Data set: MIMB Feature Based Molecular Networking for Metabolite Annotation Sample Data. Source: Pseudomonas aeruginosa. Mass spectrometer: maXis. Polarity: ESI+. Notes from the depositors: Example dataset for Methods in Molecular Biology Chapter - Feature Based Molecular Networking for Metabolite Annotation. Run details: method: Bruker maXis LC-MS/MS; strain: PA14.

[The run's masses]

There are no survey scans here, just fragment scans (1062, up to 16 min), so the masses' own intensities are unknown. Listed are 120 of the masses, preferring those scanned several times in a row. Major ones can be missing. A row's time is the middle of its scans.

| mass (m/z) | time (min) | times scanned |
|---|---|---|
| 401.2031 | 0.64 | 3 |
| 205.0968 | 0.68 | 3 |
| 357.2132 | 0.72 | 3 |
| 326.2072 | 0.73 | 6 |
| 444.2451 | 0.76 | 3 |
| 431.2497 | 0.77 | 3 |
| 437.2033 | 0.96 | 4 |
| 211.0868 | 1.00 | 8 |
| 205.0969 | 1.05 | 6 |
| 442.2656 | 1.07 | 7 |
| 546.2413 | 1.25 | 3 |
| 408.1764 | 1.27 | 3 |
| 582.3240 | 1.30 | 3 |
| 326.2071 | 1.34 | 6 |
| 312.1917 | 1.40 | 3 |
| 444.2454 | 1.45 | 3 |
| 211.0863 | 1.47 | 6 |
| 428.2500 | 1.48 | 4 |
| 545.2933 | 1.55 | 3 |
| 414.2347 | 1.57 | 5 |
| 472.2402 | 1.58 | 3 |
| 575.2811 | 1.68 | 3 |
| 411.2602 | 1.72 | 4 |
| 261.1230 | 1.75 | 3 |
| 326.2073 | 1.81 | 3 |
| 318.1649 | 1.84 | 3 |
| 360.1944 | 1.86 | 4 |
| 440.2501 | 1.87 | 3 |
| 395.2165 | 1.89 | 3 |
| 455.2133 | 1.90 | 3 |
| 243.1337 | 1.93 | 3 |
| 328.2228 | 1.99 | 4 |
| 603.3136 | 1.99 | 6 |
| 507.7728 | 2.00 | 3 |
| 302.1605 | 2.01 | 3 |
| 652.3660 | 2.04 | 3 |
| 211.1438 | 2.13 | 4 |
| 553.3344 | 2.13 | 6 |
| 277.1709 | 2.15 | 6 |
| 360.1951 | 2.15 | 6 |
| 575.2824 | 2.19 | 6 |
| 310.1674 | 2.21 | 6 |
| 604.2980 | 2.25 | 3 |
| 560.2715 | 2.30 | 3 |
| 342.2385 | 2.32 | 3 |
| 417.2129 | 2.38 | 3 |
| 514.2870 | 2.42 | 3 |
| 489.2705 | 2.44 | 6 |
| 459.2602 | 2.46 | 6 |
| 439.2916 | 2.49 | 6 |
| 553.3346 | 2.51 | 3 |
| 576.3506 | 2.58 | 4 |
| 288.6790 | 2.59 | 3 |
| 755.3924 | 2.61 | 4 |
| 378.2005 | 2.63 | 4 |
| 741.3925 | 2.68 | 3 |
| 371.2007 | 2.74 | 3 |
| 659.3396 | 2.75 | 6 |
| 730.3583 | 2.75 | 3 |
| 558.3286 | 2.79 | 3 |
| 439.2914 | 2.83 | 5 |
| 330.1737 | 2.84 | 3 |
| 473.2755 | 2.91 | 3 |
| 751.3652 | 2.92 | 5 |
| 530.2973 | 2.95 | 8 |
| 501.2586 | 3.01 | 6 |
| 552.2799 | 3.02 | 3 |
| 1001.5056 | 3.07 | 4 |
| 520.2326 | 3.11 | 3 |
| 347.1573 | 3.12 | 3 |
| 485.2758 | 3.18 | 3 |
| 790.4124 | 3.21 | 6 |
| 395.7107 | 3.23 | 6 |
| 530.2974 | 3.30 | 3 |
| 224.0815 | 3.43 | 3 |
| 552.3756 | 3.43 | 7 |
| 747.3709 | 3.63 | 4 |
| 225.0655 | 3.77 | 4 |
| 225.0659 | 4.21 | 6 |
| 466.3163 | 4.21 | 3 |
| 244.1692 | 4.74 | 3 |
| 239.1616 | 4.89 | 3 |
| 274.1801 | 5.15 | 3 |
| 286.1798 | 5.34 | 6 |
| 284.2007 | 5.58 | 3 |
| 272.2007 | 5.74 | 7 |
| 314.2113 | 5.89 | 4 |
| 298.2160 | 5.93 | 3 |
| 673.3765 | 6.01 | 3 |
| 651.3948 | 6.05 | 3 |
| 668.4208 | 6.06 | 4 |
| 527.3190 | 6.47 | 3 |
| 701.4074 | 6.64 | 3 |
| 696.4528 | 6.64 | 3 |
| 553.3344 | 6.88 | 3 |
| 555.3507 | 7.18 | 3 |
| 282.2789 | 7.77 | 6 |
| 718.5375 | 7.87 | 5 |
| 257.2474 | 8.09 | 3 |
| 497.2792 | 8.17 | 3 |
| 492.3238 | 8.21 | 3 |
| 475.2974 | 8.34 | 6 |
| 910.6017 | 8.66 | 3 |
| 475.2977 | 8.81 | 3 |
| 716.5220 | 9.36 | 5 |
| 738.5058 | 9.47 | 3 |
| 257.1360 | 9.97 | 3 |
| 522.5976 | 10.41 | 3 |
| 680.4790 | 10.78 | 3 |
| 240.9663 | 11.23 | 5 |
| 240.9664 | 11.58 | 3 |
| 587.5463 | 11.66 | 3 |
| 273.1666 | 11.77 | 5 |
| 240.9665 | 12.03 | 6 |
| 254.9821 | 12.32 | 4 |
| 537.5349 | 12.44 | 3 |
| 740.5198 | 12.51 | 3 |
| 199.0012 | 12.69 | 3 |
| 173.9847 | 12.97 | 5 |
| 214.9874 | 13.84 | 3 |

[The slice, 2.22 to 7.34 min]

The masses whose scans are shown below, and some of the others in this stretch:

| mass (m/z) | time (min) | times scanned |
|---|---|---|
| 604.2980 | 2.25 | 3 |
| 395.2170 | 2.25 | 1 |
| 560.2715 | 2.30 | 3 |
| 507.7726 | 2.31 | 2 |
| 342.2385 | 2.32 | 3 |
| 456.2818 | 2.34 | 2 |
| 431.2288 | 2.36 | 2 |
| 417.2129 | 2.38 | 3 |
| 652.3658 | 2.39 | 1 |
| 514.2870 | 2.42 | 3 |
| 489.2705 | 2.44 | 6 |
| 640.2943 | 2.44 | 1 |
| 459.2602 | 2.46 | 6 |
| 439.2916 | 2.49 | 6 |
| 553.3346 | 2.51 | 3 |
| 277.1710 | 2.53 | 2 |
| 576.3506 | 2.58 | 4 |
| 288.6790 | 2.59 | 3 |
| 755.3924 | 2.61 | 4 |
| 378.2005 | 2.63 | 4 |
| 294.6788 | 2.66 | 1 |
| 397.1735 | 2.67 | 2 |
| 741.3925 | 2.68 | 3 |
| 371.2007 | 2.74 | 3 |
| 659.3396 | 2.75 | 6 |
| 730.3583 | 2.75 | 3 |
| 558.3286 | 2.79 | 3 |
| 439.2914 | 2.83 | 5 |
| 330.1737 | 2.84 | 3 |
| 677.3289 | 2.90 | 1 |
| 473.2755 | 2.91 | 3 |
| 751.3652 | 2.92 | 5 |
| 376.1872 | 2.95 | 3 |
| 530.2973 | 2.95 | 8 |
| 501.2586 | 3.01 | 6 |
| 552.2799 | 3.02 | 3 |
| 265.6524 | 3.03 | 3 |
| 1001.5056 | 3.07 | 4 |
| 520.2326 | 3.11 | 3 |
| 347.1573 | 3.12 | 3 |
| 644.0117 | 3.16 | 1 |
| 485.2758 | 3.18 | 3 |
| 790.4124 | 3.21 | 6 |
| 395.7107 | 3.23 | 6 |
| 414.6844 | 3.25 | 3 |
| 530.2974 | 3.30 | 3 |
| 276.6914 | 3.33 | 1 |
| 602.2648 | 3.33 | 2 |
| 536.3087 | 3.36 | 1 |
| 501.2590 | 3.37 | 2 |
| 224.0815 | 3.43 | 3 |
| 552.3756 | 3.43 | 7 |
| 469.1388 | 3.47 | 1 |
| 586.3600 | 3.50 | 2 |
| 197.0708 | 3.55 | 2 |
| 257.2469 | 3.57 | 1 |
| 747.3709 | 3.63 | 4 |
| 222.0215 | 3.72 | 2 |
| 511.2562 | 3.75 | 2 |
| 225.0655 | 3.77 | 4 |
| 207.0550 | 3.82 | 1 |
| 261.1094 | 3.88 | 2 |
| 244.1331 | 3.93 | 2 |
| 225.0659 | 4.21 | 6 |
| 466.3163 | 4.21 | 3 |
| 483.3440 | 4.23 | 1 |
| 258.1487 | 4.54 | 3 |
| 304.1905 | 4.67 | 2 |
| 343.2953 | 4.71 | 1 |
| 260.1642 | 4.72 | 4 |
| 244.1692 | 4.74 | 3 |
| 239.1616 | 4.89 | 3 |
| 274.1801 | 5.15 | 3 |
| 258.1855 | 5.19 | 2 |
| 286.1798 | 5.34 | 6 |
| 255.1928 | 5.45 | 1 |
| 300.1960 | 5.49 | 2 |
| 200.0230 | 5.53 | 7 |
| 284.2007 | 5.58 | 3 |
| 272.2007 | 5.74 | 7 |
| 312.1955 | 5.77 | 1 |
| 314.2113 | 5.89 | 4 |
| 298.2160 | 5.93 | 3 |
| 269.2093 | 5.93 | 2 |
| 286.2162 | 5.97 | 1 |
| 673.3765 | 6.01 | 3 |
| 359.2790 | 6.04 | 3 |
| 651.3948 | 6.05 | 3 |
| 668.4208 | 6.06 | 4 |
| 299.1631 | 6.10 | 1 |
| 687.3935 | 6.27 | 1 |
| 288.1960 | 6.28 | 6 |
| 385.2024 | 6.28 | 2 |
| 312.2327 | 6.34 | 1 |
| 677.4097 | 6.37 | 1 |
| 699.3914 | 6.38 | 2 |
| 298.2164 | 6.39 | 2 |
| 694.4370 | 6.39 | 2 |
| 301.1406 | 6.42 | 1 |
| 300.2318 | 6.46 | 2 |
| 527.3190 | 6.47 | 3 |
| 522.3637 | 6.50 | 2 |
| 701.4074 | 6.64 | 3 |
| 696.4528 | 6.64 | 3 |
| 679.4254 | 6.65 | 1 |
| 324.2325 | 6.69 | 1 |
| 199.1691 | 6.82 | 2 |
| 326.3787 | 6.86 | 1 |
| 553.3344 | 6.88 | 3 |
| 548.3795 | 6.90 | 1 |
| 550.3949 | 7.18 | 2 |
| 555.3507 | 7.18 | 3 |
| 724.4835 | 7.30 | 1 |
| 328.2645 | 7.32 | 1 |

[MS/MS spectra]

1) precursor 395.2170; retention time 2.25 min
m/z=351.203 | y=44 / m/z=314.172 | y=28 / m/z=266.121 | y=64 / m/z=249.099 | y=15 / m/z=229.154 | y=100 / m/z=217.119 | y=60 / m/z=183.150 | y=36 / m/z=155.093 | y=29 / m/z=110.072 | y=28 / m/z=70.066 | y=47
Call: Small ions: 155.093 C6H11N4O+, 110.072 C5H8N3+. No formula scored well. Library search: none.

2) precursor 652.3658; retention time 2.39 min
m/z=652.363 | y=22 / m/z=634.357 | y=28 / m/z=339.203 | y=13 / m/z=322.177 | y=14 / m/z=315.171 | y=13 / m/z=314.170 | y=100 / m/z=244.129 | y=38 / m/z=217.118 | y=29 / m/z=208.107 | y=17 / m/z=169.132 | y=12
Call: Ion C30H50N7O9+, likely [M+H]+ of C30H49N7O9; structure open. This scan alone may not settle the call. Confidence 0.91.
Annotated peaks: 652.363 C30H50N7O9+ precursor; 634.357 C30H48N7O8+ (H2O lost); 339.203 C16H27N4O4+; 314.170 C12H22N6O4+•; 244.129 C10H18N3O4+; 217.118 C9H17N2O4+; 208.107 C10H14N3O2+
Structure candidates for C30H49N7O9 [M+H]+, most likely first: CC(C)CC(NC(=O)C1CCCN1C(=O)C(N)CCC(N)=O)C(=O)N1CCCC1C(=O)N1CCCC1C(=O)NC(C(=O)O)C(C)O (in silico) 0.14; none of these 0.86

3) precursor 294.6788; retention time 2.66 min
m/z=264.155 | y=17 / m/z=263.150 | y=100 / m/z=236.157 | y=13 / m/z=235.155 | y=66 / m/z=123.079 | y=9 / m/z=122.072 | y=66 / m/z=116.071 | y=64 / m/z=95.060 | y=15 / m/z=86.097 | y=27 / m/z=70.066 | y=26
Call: Small ions: 86.097 C5H12N+. No formula scored well. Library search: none.

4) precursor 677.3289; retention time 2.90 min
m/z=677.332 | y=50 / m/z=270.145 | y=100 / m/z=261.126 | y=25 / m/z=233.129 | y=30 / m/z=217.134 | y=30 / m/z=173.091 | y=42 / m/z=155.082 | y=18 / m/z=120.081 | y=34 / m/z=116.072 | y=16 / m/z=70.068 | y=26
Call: [M+H]+ of C35H44N6O8; a weak lead is NC(Cc1ccc(O)cc1)C(=O)N1CCCC1C(=O)NC(Cc1ccccc1)C(=O)N1CCCC1C(=O)NCC(=O)N1CCCC1C(=O)O or something close to it. Confidence 0.69.
Annotated peaks: 677.332 C35H45N6O8+ precursor; 270.145 C12H20N3O4+; 261.126 C17H15N3+•; 233.129 C13H17N2O2+; 217.134 C13H17N2O+; 173.091 C7H13N2O3+; 155.082 C7H11N2O2+; 120.081 C8H10N+

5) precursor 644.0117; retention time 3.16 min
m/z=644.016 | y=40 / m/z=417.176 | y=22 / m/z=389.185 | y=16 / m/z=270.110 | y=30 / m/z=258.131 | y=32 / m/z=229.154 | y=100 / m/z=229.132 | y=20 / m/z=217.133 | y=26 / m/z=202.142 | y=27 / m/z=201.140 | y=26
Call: No formula scored well. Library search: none.

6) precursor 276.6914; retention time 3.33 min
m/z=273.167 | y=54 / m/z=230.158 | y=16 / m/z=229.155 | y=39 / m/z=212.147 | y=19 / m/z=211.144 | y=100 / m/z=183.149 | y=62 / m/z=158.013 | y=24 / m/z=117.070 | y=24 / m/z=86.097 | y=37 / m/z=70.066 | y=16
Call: No formula scored well. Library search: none.

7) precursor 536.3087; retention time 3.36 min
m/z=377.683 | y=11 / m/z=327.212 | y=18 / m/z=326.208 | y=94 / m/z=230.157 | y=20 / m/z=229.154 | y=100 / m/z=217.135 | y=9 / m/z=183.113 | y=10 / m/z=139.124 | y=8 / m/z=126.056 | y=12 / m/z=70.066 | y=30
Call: Ion C26H42N5O7+, likely [M+H]+ of C26H41N5O7; structure open. This scan alone may not settle the call. Confidence 0.78.
Annotated peaks: 326.208 C16H28N3O4+; 183.113 C9H15N2O2+; 126.056 C6H8NO2+
Structure candidates for C26H41N5O7 [M+H]+, most likely first: CCC(C)C(NC(=O)C1CCCN1C(=O)C1CCCN1C(=O)C(NC(=O)C1CCC(=O)N1)C(C)C)C(=O)O (in silico) 0.07; CC(C)CC(NC(=O)C1CCCN1C(=O)C1CCCN1C(=O)C(NC(=O)C1CCC(=O)N1)C(C)C)C(=O)O (in silico) 0.05; none of these 0.88

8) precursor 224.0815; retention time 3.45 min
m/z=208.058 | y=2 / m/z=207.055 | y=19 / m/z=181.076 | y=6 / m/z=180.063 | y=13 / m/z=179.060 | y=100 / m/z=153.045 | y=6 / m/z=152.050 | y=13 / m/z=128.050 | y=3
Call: Formula C13H9N3O, ion [M+H]+. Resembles phenazine-1-carboxamide (NC(=O)c1cccc2nc3ccccc3nc12) but not peak for peak; possibly an isomer.
Annotated peaks: 207.055 C13H7N2O+ (NH3 lost); 179.060 C12H7N2+ (CH3NO lost); 152.050 C11H6N+ (C2H4N2O lost); 128.050 C9H6N+ (C4H4N2O lost)

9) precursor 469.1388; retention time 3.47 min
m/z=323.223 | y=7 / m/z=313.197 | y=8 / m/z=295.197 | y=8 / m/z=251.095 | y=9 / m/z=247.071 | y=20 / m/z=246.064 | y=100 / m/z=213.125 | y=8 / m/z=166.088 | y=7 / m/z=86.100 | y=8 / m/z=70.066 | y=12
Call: Elutes with scan 8, and together they fit one molecule, C13H9N3O, as [M+H]+ there and [2M+Na]+ here. From this scan alone: Best ion formula, uncertain: C27H21N2O6+. Confidence 0.77.
Annotated peaks: 247.071 C12H11N2O4+; 246.064 C12H10N2O4+•; 70.066 C4H8N+

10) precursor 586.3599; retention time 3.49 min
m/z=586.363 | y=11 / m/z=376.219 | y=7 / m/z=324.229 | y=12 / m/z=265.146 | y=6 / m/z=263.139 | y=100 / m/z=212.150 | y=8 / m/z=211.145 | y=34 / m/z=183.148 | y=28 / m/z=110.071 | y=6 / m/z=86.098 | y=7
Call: [M+H]+ of C31H47N5O6; a weak lead is CC(C)CC(N)C(=O)N1CCCC1C(=O)NC(CC(C)C)C(=O)N1CCCC1C(=O)NC(Cc1ccccc1)C(=O)O or something close to it. Confidence 0.52.
Annotated peaks: 586.363 C31H48N5O6+ precursor; 376.219 C15H30N5O6+; 324.229 C17H30N3O3+; 263.139 C14H19N2O3+; 211.145 C11H19N2O2+; 183.148 C10H19N2O+; 110.071 C5H8N3+
Structure candidates for C31H47N5O6 [M+H]+, most likely first: CC(C)CC(N)C(=O)N1CCCC1C(=O)NC(CC(C)C)C(=O)N1CCCC1C(=O)NC(Cc1ccccc1)C(=O)O 0.33; none of these 0.67

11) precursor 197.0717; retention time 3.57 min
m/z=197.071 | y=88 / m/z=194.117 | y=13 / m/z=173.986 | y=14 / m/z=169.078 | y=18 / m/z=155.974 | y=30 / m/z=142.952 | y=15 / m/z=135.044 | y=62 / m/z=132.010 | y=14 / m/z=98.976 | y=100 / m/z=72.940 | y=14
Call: Mass differences fit CO to 169.078. No formula scored well. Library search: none.

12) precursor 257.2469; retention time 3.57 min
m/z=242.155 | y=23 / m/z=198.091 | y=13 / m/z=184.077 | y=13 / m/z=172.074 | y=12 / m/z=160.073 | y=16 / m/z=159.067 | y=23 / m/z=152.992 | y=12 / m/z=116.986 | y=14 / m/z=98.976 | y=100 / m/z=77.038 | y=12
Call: Best ion formula, uncertain: C16H33O2+. Much of the strong signal is not assigned to this ion.

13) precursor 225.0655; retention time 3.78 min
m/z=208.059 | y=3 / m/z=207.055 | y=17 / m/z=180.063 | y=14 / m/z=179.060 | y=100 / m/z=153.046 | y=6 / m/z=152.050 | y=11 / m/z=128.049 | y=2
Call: Neutral formula C13H8N2O2 ([M+H]+); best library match phenazine-1-carboxylic acid, SMILES c1ccc2nc3ccccc3nc2c1C(=O)O.
Annotated peaks: 207.055 C13H7N2O+ (H2O lost); 179.060 C12H7N2+ (CH2O2 lost); 152.050 C11H6N+ (C2H3NO2 lost); 128.049 C9H6N+ (C4H3NO2 lost)

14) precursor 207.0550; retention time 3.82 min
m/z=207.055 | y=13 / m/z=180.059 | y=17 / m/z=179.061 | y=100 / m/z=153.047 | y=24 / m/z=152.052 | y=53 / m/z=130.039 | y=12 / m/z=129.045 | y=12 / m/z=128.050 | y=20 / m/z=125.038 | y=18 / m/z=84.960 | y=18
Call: Comes out with scan 13, and the two masses fit one molecule, C13H8N2O2, as [M+H]+ there and [M+H-H2O]+ here. The ion is then C13H7N2O+.

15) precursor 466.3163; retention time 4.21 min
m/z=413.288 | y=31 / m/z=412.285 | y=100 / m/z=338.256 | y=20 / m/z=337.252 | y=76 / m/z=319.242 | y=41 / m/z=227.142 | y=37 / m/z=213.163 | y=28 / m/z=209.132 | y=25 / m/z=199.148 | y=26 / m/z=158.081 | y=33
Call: [M+H]+ of glycocholic acid (C26H43NO6); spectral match. CC(CCC(=O)NCC(=O)O)C1CCC2C3C(O)CC4CC(O)CCC4(C)C3CC(O)C12C.
Annotated peaks: 412.285 C26H38NO3+ (3 H2O lost); 337.252 C24H33O+; 319.242 C24H31+; 227.142 C16H19O+; 213.163 C16H21+; 199.148 C15H19+; 158.081 C7H12NO3+

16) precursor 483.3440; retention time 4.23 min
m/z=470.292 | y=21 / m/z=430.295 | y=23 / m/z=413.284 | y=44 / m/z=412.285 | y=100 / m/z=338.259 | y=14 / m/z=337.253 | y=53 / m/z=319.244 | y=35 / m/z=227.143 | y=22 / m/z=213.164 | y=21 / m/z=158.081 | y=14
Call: Elutes with scan 15, and together they fit one molecule, C26H43NO6, as [M+H]+ there and [M+NH4]+ here. Tentatively glycocholic acid, CC(CCC(=O)NCC(=O)O)C1CCC2C3C(O)CC4CC(O)CCC4(C)C3CC(O)C12C (C26H43NO6, [M+NH4]+). Confidence 0.68. Likely class: Steroids and steroid derivatives.
Annotated peaks: 430.295 C26H40NO4+ (2 H2O + NH3 lost); 412.285 C26H38NO3+; 337.253 C24H33O+; 227.143 C16H19O+; 213.164 C16H21+; 158.081 C7H12NO3+
Structure candidates for C26H43NO6 [M+NH4]+, most likely first: glycocholic acid, CC(CCC(=O)NCC(=O)O)C1CCC2C3C(O)CC4CC(O)CCC4(C)C3CC(O)C12C 0.68; glycohyocholic acid, CC(CCC(=O)NCC(=O)O)C1CCC2C3C(O)C(O)C4CC(O)CCC4(C)C3CCC12C 0.06; CC(CCC(=O)NCC(=O)O)C1CCC2C3(O)CCC4CC(O)CCC4(C)C3CC(O)C12C 0.03; none of these 0.23

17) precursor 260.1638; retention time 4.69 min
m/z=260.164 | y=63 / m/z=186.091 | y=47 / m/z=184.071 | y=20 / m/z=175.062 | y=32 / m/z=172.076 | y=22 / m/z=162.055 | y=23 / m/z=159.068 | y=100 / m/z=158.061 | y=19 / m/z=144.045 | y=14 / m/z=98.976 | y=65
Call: Ion C16H22NO2+, likely [M+H]+ of C16H21NO2; structure open. Confidence 0.90. Likely class: Quinolines and derivatives.
Annotated peaks: 260.164 C16H22NO2+ precursor; 186.091 C12H12NO+ (C4H10O lost); 175.062 C10H9NO2+•; 172.076 C11H10NO+ (C5H12O lost); 162.055 C9H8NO2+ (C7H14 lost); 159.068 C10H9NO+•; 158.061 C10H8NO+ (C6H14O lost); 144.045 C9H6NO+ (C7H16O lost)
Structure candidates for C16H21NO2 [M+H]+, most likely first: 2-(7-hydroxyheptyl)-1H-quinolin-4-one, O=c1cc(CCCCCCCO)[nH]c2ccccc12 0.10; none of these 0.90

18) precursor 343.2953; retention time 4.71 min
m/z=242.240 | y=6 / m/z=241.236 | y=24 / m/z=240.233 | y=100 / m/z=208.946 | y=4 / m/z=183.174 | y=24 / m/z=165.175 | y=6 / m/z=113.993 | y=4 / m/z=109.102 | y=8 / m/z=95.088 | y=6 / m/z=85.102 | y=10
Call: Ranked ion formulas (unconfirmed): C19H39N2O3+, score 0.21. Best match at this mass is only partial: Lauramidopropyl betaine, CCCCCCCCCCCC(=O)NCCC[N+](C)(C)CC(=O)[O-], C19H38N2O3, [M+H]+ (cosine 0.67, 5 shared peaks).

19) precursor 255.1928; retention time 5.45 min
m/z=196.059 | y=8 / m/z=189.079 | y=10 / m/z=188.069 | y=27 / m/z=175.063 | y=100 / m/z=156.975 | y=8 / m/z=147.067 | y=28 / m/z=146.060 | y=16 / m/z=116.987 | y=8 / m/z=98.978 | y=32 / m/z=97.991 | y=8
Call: No formula scored well. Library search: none.

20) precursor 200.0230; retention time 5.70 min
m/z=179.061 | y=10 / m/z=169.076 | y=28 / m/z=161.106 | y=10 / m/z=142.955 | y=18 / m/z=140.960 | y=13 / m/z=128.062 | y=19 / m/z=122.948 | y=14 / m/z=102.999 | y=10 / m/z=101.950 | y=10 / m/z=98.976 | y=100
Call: Reads as inorganic or metal-containing ion. This scan alone may not settle the call. Confidence 0.78.

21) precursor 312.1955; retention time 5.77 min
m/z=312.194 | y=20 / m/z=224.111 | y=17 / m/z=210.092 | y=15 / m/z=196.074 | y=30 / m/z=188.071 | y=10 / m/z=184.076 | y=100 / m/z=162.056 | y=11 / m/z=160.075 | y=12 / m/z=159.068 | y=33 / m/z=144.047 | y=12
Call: Ranked ion formulas (unconfirmed): C20H26NO2+, score 0.61. Top candidate: [M+H]+ of C20H25NO2. Under C20H26NO2+: assigned ions: 210.092 C14H12NO+, 188.071 C11H10NO2+, 184.076 C12H10NO+, 162.056 C9H8NO2+, 160.075 C10H10NO+. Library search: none.

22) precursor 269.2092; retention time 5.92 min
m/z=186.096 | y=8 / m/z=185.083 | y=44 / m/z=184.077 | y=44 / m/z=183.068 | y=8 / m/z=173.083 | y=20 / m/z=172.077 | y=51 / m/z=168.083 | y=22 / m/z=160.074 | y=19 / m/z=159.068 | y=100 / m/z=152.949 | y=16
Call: No formula scored well. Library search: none.

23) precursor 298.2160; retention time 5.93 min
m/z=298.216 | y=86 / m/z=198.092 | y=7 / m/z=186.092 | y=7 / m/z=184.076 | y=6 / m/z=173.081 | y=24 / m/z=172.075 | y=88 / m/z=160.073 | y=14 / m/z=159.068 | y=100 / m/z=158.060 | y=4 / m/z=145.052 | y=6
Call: [M+H]+ of C20H27NO; a weak lead is CCCCCCCCC=CCc1cc(=O)c2ccccc2[nH]1 or something close to it. Confidence 0.53.
Annotated peaks: 298.216 C20H28NO+ precursor; 198.092 C13H12NO+ (C7H16 lost); 186.092 C12H12NO+ (C8H16 lost); 184.076 C12H10NO+ (C8H18 lost); 172.075 C11H10NO+ (C9H18 lost); 159.068 C10H9NO+•; 158.060 C10H8NO+ (C10H20 lost)

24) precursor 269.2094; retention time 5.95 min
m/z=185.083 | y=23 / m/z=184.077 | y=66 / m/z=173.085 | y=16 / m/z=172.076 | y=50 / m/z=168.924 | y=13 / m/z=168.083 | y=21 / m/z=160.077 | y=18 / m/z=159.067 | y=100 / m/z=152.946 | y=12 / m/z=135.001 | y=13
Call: No formula scored well. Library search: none.

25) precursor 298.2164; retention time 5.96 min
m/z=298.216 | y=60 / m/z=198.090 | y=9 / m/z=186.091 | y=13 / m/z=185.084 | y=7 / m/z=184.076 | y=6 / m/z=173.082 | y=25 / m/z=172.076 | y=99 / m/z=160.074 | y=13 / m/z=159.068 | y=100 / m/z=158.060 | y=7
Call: [M+H]+ of C20H27NO; a weak lead is CCCCCCCCC=CCc1cc(=O)c2ccccc2[nH]1 or something close to it. Confidence 0.52. Likely class: Quinolines and derivatives.
Annotated peaks: 298.216 C20H28NO+ precursor; 186.091 C12H12NO+ (C8H16 lost); 184.076 C12H10NO+ (C8H18 lost); 172.076 C11H10NO+ (C9H18 lost); 159.068 C10H9NO+•; 158.060 C10H8NO+ (C10H20 lost)

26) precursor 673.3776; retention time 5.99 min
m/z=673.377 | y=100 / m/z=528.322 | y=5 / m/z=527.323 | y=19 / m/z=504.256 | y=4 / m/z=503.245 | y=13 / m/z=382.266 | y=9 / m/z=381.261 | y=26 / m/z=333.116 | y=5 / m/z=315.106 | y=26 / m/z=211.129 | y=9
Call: [M+Na]+ of C32H58O13; a weak lead is Rha-Rha-C10-C10, CCCCCCCC(CC(=O)O)OC(=O)CC(CCCCCCC)OC1OC(C)C(O)C(O)C1OC1OC(C)C(O)C(O)C1O or something close to it. Confidence 0.66.
Annotated peaks: 673.377 C32H58NaO13+ precursor; 527.323 C28H47O9+; 503.245 C22H40NaO11+ (C10H18O2 lost); 381.261 C20H38NaO5+; 333.116 C12H22NaO9+; 315.106 C12H20NaO8+

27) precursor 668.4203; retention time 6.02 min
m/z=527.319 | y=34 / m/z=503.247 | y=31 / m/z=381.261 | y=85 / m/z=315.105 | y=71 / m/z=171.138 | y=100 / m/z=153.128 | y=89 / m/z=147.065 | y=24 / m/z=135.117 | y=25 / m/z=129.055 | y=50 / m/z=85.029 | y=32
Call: Elutes with scan 26, and together they fit one molecule, C32H58O13, as [M+Na]+ there and [M+NH4]+ here. So this ion is probably C32H62NO13+.
Annotated peaks: 171.138 C10H19O2+; 153.128 C10H17O+; 147.065 C6H11O4+; 135.117 C10H15+; 129.055 C6H9O3+; 85.029 C4H5O2+
Structure candidates for C32H58O13 [M+NH4]+, most likely first: Rha-Rha-C10-C10, CCCCCCCC(CC(=O)O)OC(=O)CC(CCCCCCC)OC1OC(C)C(O)C(O)C1OC1OC(C)C(O)C(O)C1O 0.47; CCCCCCCC(CC(=O)O)OC(=O)CC(CCCCCCC)OC1OC(C)C(O)C(OC2OC(C)C(O)C(O)C2O)C1O 0.12; none of these 0.41

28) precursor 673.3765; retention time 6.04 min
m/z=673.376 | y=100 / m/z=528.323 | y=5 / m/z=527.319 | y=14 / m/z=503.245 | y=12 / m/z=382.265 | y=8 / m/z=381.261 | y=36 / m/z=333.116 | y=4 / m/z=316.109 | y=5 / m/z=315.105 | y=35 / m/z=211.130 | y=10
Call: [M+Na]+ of C32H58O13; a weak lead is Rha-Rha-C10-C10, CCCCCCCC(CC(=O)O)OC(=O)CC(CCCCCCC)OC1OC(C)C(O)C(O)C1OC1OC(C)C(O)C(O)C1O or something close to it. Confidence 0.66. Likely class: Fatty Acyls.
Annotated peaks: 673.376 C32H58NaO13+ precursor; 527.319 C26H48NaO9+ (C6H10O4 lost); 503.245 C22H40NaO11+ (C10H18O2 lost); 381.261 C20H38NaO5+; 333.116 C12H22NaO9+; 315.105 C12H20NaO8+; 211.130 C10H20NaO3+

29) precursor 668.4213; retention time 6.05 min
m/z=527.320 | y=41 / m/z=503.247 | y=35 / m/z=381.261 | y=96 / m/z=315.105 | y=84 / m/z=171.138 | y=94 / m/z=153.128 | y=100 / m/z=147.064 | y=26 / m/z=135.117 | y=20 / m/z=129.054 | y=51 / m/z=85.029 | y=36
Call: Appears at about the same time as scan 26, and the two masses fit one molecule, C32H58O13, as [M+Na]+ there and [M+NH4]+ here. So this ion is probably C32H62NO13+.
Annotated peaks: 171.138 C10H19O2+; 153.128 C10H17O+; 147.064 C6H11O4+; 135.117 C10H15+; 129.054 C6H9O3+; 85.029 C4H5O2+
Structure candidates for C32H58O13 [M+NH4]+, most likely first: Rha-Rha-C10-C10, CCCCCCCC(CC(=O)O)OC(=O)CC(CCCCCCC)OC1OC(C)C(O)C(O)C1OC1OC(C)C(O)C(O)C1O 0.47; CCCCCCCC(CC(=O)O)OC(=O)CC(CCCCCCC)OC1OC(C)C(O)C(OC2OC(C)C(O)C(O)C2O)C1O 0.12; none of these 0.41

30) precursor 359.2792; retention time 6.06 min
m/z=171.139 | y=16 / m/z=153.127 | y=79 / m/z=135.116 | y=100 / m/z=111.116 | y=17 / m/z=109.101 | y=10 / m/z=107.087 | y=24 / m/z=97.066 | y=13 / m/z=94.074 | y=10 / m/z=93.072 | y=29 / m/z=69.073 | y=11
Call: Ion C20H39O5+, likely [M+H]+ of C20H38O5; structure open. Confidence 0.75.
Annotated peaks: 153.127 C10H17O+; 135.116 C10H15+; 111.116 C8H15+; 109.101 C8H13+; 107.087 C8H11+; 97.066 C6H9O+
Structure candidates for C20H38O5 [M+H]+, most likely first: 10-(10-hydroxydecanoyloxy)decanoic acid, O=C(O)CCCCCCCCCOC(=O)CCCCCCCCCO (in silico) 0.13; none of these 0.87

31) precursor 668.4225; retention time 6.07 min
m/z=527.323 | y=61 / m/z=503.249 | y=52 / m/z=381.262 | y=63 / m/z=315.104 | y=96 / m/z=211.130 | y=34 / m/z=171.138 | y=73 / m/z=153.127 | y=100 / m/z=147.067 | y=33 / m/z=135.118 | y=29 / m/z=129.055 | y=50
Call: Appears at about the same time as scan 26, and the two masses fit one molecule, C32H58O13, as [M+Na]+ there and [M+NH4]+ here. So this ion is probably C32H62NO13+.

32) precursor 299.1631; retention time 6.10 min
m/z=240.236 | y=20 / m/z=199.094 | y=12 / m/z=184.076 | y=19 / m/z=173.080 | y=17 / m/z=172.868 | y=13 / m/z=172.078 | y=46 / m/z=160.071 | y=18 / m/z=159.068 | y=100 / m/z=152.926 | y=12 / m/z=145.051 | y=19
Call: No formula scored well. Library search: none.

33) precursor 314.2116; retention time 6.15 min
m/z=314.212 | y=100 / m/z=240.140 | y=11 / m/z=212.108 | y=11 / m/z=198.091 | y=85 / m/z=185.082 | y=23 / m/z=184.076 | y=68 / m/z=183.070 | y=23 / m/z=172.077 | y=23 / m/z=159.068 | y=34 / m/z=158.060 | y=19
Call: Ranked ion formulas (unconfirmed): C20H28NO2+, score 0.86. Top candidate: [M+H]+ of C20H27NO2. Under C20H28NO2+: assigned product ions: 212.108 C14H14NO+, 198.091 C13H12NO+, 184.076 C12H10NO+, 158.060 C10H8NO+. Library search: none.

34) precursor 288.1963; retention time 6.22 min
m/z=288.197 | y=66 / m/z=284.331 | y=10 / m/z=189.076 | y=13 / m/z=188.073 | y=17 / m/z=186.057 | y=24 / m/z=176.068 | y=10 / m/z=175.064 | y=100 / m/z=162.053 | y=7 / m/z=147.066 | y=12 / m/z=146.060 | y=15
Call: Best ion formula, uncertain: C18H26NO2+. Confidence 0.57.
Annotated peaks: 288.197 C18H26NO2+ precursor; 175.064 C10H9NO2+•; 146.060 C9H8NO+ (C9H18O lost)

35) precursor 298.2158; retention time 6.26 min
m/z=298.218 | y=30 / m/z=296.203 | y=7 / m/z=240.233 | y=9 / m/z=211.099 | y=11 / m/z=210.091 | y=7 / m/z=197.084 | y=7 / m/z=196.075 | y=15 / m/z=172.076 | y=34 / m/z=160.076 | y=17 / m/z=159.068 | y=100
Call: Ion C20H28NO+, likely [M+H]+ of C20H27NO; structure open. Confidence 0.88.
Annotated peaks: 298.218 C20H28NO+ precursor; 172.076 C11H10NO+ (C9H18 lost); 160.076 C10H10NO+ (C10H18 lost); 159.068 C10H9NO+•
Structure candidates for C20H27NO [M+H]+, most likely first: 2-undec-3-enyl-1H-quinolin-4-one, CCCCCCCC=CCCc1cc(=O)c2ccccc2[nH]1 0.14; 2-[(Z)-undec-4-enyl]-1H-quinolin-4-one, CCCCCCC=CCCCc1cc(=O)c2ccccc2[nH]1 0.04; none of these 0.82

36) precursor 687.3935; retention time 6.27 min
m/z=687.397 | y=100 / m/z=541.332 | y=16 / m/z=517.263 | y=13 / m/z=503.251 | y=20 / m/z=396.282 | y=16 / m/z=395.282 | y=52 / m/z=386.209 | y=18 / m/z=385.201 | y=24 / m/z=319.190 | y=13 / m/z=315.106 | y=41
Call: Best ion formula, uncertain: C33H60NaO13+. This scan alone may not settle the call.

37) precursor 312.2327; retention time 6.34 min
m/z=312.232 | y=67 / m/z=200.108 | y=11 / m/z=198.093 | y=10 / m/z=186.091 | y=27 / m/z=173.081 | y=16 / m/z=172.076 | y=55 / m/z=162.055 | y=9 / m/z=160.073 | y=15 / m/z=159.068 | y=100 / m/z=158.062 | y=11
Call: Ion C21H30NO+, likely [M+H]+ of C21H29NO; structure open. This scan alone may not settle the call. Confidence 0.72.
Annotated peaks: 312.232 C21H30NO+ precursor; 186.091 C12H12NO+ (C9H18 lost); 172.076 C11H10NO+ (C10H20 lost); 159.068 C10H9NO+•
Structure candidates for C21H29NO [M+H]+, most likely first: CCCCCCCCC=CCCc1cc(=O)c2ccccc2[nH]1 (in silico) 0.06; 2-(3'-(2'-hexylcyclopropyl)propyl)-4-hydroxyquinoline, CCCCCCC1CC1CCCc1cc(=O)c2ccccc2[nH]1 0.05; none of these 0.89

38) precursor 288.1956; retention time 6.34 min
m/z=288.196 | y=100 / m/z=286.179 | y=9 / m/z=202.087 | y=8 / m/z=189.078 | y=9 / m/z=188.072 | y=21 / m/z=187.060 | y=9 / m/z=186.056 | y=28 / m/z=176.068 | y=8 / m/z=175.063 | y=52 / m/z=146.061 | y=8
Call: The ion is C18H26NO2+. This scan alone may not settle the call. Confidence 0.98.
Annotated peaks: 288.196 C18H26NO2+ precursor; 202.087 C12H12NO2+ (C6H14 lost); 175.063 C10H9NO2+•; 146.061 C9H8NO+ (C9H18O lost)

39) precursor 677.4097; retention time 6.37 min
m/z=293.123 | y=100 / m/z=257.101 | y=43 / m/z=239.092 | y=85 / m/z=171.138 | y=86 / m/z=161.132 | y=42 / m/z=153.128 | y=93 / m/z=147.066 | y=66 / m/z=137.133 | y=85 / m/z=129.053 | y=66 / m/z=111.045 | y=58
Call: Ion C34H61O13+, likely [M+H]+ of C34H60O13; structure open. Confidence 0.81.
Annotated peaks: 293.123 C12H21O8+; 257.101 C12H17O6+; 239.092 C12H15O5+; 171.138 C10H19O2+; 161.132 C12H17+; 153.128 C10H17O+; 137.133 C10H17+; 111.045 C6H7O2+
Structure candidates for C34H60O13 [M+H]+, most likely first: CCCCCCCC=CC(CC(=O)O)OC(=O)CC(CCCCCCC)OC1OC(C)C(O)C(O)C1OC1OC(C)C(O)C(O)C1O (in silico) 0.10; CCCCCC=CCCC(CC(=O)OC(CCCCCCC)CC(=O)O)OC1OC(C)C(O)C(O)C1OC1OC(C)C(O)C(O)C1O 0.03; none of these 0.87

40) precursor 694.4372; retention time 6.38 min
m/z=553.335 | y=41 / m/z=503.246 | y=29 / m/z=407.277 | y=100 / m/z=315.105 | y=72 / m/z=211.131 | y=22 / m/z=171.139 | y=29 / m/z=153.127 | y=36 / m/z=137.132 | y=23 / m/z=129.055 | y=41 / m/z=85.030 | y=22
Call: Comes out with scan 39, and the two masses fit one molecule, C34H60O13, as [M+H]+ there and [M+NH4]+ here. The ion is then C34H64NO13+.

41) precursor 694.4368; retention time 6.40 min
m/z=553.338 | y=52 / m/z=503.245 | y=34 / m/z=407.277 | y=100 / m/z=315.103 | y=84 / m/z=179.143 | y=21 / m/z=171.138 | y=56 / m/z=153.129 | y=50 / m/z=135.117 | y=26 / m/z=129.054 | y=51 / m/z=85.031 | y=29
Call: Appears at about the same time as scan 39, and the two masses fit one molecule, C34H60O13, as [M+H]+ there and [M+NH4]+ here. That would make the ion C34H64NO13+.

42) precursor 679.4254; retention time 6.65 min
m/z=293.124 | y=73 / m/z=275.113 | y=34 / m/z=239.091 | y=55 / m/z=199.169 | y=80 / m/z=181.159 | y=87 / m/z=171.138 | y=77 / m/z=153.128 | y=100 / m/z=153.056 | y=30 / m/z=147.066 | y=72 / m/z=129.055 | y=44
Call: [M+H]+ of C34H62O13; a weak lead is CCCCCCCCCC(CC(=O)OC(CCCCCCC)CC(=O)O)OC1OC(C)C(O)C(O)C1OC1OC(C)C(O)C(O)C1O or something close to it. Confidence 0.52.
Annotated peaks: 293.124 C12H21O8+; 275.113 C12H19O7+; 239.091 C12H15O5+; 199.169 C12H23O2+; 181.159 C12H21O+; 171.138 C10H19O2+; 153.128 C10H17O+; 147.066 C6H11O4+; 129.055 C6H9O3+
Structure candidates for C34H62O13 [M+H]+, most likely first: CCCCCCCCCC(CC(=O)OC(CCCCCCC)CC(=O)O)OC1OC(C)C(O)C(O)C1OC1OC(C)C(O)C(O)C1O 0.18; CCCCCCCCCC(CC(=O)O)OC(=O)CC(CCCCCCC)OC1OC(C)C(O)C(O)C1OC1OC(C)C(O)C(O)C1O 0.14; none of these 0.68

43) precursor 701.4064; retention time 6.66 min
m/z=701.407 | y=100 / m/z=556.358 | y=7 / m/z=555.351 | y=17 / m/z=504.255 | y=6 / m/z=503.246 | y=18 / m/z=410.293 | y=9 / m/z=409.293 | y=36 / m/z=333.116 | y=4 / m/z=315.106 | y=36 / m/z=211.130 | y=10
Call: Elutes with scan 42, and together they fit one molecule, C34H62O13, as [M+H]+ there and [M+Na]+ here. From this scan alone: [M+Na]+ of C34H62O13; a weak lead is CCCCCCCCCC(CC(=O)O)OC(=O)CC(CCCCCCC)OC1OC(C)C(O)C(O)C1OC1OC(C)C(O)C(O)C1O or something close to it. Confidence 0.52.
Annotated peaks: 555.351 C28H52NaO9+ (C6H10O4 lost); 503.246 C22H40NaO11+ (C12H22O2 lost); 409.293 C22H42NaO5+; 333.116 C12H22NaO9+; 315.106 C12H20NaO8+; 211.130 C10H20NaO3+
Structure candidates for C34H62O13 [M+Na]+, most likely first: CCCCCCCCCC(CC(=O)O)OC(=O)CC(CCCCCCC)OC1OC(C)C(O)C(O)C1OC1OC(C)C(O)C(O)C1O 0.38; none of these 0.62

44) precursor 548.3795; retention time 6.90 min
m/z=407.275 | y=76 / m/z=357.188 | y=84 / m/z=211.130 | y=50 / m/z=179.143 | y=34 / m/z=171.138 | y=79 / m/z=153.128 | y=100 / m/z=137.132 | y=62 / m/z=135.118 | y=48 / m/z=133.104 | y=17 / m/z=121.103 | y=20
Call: [M+NH4]+ of C28H50O9; a weak lead is CCCCC=CCCCC(CC(=O)OC(CCCCCCC)CC(=O)O)OC1OC(C)C(O)C(O)C1O or something close to it. Confidence 0.51.
Annotated peaks: 179.143 C12H19O+; 171.138 C10H19O2+; 153.128 C10H17O+; 137.132 C10H17+; 135.118 C10H15+
Structure candidates for C28H50O9 [M+NH4]+, most likely first: CCCCC=CCCCC(CC(=O)OC(CCCCCCC)CC(=O)O)OC1OC(C)C(O)C(O)C1O 0.27; CCCCCCC=CCC(CC(=O)O)OC(=O)CC(CCCCCCC)OC1OC(C)C(O)C(O)C1O (in silico) 0.03; none of these 0.70

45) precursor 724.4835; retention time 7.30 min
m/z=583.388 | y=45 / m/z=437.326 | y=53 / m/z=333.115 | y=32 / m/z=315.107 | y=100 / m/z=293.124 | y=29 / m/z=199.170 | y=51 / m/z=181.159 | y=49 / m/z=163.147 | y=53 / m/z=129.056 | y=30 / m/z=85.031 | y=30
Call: Best ion formula, uncertain: C36H70NO13+. This ion alone may not settle the call.

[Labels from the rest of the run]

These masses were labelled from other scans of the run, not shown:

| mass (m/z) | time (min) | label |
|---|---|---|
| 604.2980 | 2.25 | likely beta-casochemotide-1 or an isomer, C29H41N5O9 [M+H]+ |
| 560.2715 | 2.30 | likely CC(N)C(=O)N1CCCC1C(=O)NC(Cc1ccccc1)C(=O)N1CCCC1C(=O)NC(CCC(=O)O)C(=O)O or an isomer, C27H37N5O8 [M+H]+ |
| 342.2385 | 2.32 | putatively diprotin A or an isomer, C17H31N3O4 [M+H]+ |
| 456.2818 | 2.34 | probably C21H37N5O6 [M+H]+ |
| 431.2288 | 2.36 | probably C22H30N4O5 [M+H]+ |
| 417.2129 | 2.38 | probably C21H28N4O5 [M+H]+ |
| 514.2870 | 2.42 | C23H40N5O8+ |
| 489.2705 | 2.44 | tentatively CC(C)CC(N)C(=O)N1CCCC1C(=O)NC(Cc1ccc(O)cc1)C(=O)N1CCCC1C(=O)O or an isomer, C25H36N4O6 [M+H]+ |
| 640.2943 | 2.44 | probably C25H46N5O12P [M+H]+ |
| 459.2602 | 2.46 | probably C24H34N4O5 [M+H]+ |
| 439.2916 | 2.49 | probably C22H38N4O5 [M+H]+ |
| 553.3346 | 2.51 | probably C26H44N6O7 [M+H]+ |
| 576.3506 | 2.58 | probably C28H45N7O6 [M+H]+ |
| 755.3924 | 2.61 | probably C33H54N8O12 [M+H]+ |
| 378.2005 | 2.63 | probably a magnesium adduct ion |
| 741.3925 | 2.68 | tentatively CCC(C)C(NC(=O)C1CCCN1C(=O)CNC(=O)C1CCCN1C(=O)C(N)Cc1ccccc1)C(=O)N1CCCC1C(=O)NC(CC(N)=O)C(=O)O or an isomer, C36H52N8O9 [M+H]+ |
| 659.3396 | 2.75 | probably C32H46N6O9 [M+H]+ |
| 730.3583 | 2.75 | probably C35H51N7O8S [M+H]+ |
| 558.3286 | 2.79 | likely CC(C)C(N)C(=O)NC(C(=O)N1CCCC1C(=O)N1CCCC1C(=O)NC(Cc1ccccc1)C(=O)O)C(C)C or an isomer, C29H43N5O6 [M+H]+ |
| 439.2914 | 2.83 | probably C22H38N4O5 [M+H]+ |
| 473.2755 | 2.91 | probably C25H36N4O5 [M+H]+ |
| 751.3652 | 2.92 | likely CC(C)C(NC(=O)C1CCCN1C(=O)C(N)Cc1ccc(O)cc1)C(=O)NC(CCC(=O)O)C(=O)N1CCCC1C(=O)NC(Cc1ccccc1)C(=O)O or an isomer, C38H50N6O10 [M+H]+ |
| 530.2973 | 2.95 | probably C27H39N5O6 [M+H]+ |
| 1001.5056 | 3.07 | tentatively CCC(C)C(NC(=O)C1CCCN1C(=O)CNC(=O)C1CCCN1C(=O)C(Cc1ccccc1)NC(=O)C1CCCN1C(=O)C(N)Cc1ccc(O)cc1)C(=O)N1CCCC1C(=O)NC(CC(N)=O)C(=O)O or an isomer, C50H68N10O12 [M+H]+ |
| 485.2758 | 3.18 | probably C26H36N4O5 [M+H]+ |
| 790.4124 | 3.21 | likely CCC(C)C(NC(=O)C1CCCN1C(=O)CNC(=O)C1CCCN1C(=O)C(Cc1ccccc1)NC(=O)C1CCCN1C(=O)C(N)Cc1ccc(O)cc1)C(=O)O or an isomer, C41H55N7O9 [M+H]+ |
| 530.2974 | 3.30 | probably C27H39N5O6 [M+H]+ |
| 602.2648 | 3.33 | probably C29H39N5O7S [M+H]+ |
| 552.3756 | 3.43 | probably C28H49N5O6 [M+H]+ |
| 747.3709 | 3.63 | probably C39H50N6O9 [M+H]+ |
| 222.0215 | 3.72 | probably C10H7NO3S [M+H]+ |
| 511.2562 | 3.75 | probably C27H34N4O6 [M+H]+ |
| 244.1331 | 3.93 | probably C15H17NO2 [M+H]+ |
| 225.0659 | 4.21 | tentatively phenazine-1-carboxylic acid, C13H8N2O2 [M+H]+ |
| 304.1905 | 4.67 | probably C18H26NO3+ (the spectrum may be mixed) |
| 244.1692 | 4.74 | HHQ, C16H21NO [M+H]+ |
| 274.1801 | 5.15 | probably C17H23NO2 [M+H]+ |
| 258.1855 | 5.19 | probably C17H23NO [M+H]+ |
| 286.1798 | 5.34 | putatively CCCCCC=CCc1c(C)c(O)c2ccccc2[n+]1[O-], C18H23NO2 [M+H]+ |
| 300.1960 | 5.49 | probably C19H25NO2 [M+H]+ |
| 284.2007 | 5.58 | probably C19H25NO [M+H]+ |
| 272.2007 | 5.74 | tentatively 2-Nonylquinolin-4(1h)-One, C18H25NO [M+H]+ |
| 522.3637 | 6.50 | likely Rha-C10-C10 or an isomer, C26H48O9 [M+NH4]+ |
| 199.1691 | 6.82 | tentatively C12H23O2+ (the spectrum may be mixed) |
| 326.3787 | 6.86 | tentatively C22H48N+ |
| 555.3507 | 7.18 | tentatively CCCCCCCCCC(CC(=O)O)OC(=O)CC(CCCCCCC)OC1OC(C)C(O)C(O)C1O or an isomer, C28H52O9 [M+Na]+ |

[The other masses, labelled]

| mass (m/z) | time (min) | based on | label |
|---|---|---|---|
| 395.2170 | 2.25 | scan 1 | no label |
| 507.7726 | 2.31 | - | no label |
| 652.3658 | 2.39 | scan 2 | probably C30H49N7O9 [M+H]+ |
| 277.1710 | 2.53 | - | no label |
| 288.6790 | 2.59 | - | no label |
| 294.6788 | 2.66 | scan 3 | no label |
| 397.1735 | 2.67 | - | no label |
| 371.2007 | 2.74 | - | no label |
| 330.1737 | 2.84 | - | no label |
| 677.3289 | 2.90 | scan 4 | tentatively NC(Cc1ccc(O)cc1)C(=O)N1CCCC1C(=O)NC(Cc1ccccc1)C(=O)N1CCCC1C(=O)NCC(=O)N1CCCC1C(=O)O or an isomer, C35H44N6O8 [M+H]+ |
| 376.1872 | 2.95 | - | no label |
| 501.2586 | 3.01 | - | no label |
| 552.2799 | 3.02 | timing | probably [M+Na]+ of the molecule that gives 530.2973 (C27H39N5O6) |
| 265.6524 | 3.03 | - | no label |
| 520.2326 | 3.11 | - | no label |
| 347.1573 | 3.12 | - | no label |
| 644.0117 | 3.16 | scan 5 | no label |
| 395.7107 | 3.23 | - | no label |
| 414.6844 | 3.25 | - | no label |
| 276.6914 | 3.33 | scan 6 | no label |
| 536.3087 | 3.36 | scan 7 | probably C26H41N5O7 [M+H]+ |
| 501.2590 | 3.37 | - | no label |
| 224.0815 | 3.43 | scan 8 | tentatively phenazine-1-carboxamide or an isomer, C13H9N3O [M+H]+ |
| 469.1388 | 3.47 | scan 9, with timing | tentatively C27H21N2O6+, though it may just be [2M+Na]+ of the molecule that gives 224.0815 (tentatively phenazine-1-carboxamide or an isomer) |
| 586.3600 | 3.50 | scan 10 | tentatively CC(C)CC(N)C(=O)N1CCCC1C(=O)NC(CC(C)C)C(=O)N1CCCC1C(=O)NC(Cc1ccccc1)C(=O)O or an isomer, C31H47N5O6 [M+H]+ |
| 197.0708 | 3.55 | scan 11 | no label |
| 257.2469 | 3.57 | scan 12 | tentatively C16H33O2+ (the spectrum may be mixed) |
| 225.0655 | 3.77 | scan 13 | putatively phenazine-1-carboxylic acid, C13H8N2O2 [M+H]+ |
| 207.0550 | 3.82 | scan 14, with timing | probably [M+H-H2O]+ of the molecule that gives 225.0655 (putatively phenazine-1-carboxylic acid) |
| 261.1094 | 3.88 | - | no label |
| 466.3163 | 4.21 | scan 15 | putatively glycocholic acid, C26H43NO6 [M+H]+ |
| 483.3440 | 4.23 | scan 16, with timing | probably [M+NH4]+ of the molecule that gives 466.3163 (putatively glycocholic acid) |
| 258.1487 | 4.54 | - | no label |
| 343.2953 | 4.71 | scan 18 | no label |
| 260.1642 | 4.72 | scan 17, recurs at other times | probably C16H21NO2 [M+H]+ (perhaps background, or a peak's tail) |
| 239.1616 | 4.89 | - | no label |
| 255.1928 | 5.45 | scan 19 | no label |
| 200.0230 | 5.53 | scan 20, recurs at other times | probably an inorganic or metal-containing ion (perhaps background, or a peak's tail) |
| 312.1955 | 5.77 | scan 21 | no label |
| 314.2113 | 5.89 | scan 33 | no label |
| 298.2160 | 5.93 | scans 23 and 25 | tentatively CCCCCCCCC=CCc1cc(=O)c2ccccc2[nH]1 or an isomer, C20H27NO [M+H]+ |
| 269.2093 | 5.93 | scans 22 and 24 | no label |
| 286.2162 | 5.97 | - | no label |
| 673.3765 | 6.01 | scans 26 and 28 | tentatively Rha-Rha-C10-C10 or an isomer, C32H58O13 [M+Na]+ |
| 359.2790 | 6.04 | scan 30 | probably C20H38O5 [M+H]+ |
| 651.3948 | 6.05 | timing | probably [M+H]+ of the molecule that gives 673.3765 (tentatively Rha-Rha-C10-C10 or an isomer) |
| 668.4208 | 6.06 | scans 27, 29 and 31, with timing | probably [M+NH4]+ of the molecule that gives 673.3765 (tentatively Rha-Rha-C10-C10 or an isomer) |
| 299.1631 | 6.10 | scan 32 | no label |
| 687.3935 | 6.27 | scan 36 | tentatively C33H60NaO13+ |
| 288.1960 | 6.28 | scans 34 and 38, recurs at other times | tentatively C18H26NO2+ (perhaps background, or a peak's tail) |
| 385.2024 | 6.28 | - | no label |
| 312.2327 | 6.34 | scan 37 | probably C21H29NO [M+H]+ |
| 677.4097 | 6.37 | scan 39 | probably C34H60O13 [M+H]+ |
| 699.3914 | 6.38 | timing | probably [M+Na]+ of the molecule that gives 677.4097 (C34H60O13) |
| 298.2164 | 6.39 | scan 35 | probably C20H27NO [M+H]+ |
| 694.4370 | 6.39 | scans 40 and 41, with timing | probably [M+NH4]+ of the molecule that gives 677.4097 (C34H60O13) |
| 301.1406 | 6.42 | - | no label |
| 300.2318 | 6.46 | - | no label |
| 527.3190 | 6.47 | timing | probably [M+Na]+ of the molecule that gives 522.3637 (likely Rha-C10-C10 or an isomer) |
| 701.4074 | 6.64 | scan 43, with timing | tentatively CCCCCCCCCC(CC(=O)O)OC(=O)CC(CCCCCCC)OC1OC(C)C(O)C(O)C1OC1OC(C)C(O)C(O)C1O or an isomer, C34H62O13 [M+Na]+, though it may just be [M+Na]+ of the molecule that gives 679.4254 (C34H62O13) |
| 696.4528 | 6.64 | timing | probably [M+NH4]+ of the molecule that gives 679.4254 (C34H62O13) |
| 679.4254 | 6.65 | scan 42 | tentatively CCCCCCCCCC(CC(=O)OC(CCCCCCC)CC(=O)O)OC1OC(C)C(O)C(O)C1OC1OC(C)C(O)C(O)C1O or an isomer, C34H62O13 [M+H]+ |
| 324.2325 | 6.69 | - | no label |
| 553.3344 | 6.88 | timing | probably [M+Na]+ of the molecule that gives 548.3795 (C28H50O9) |
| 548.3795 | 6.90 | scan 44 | tentatively CCCCC=CCCCC(CC(=O)OC(CCCCCCC)CC(=O)O)OC1OC(C)C(O)C(O)C1O or an isomer, C28H50O9 [M+NH4]+ |
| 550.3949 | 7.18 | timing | probably [M+NH4]+ of the molecule that gives 555.3507 (C28H52O9) |
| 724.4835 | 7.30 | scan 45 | tentatively C36H70NO13+ |
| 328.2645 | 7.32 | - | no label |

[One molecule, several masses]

- At 2.95 min, 2 masses probably come from one molecule, C27H39N5O6: 530.2973 [M+H]+ and 552.2799 [M+Na]+.
- At 3.77 min, 2 masses probably come from one molecule, putatively phenazine-1-carboxylic acid (C13H8N2O2): 225.0655 [M+H]+ and 207.0550 [M+H-H2O]+.
- At 4.21 min, 2 masses probably come from one molecule, putatively glycocholic acid (C26H43NO6): 466.3163 [M+H]+ and 483.3440 [M+NH4]+.
- At 6.01 min, 3 masses probably come from one molecule, tentatively Rha-Rha-C10-C10 or an isomer (C32H58O13): 673.3765 [M+Na]+, 651.3948 [M+H]+ and 668.4208 [M+NH4]+.
- At 6.37 min, 3 masses probably come from one molecule, C34H60O13: 677.4097 [M+H]+, 699.3914 [M+Na]+ and 694.4370 [M+NH4]+.
- At 6.50 min, 2 masses probably come from one molecule, likely Rha-C10-C10 or an isomer (C26H48O9): 522.3637 [M+NH4]+ and 527.3190 [M+Na]+.
- At 6.65 min, 2 masses probably come from one molecule, tentatively CCCCCCCCCC(CC(=O)OC(CCCCCCC)CC(=O)O)OC1OC(C)C(O)C(O)C1OC1OC(C)C(O)C(O)C1O or an isomer (C34H62O13): 679.4254 [M+H]+ and 696.4528 [M+NH4]+.
- At 6.90 min, 2 masses probably come from one molecule, tentatively CCCCC=CCCCC(CC(=O)OC(CCCCCCC)CC(=O)O)OC1OC(C)C(O)C(O)C1O or an isomer (C28H50O9): 548.3795 [M+NH4]+ and 553.3344 [M+Na]+.
- At 7.18 min, 2 masses probably come from one molecule, tentatively CCCCCCCCCC(CC(=O)O)OC(=O)CC(CCCCCCC)OC1OC(C)C(O)C(O)C1O or an isomer (C28H52O9): 555.3507 [M+Na]+ and 550.3949 [M+NH4]+.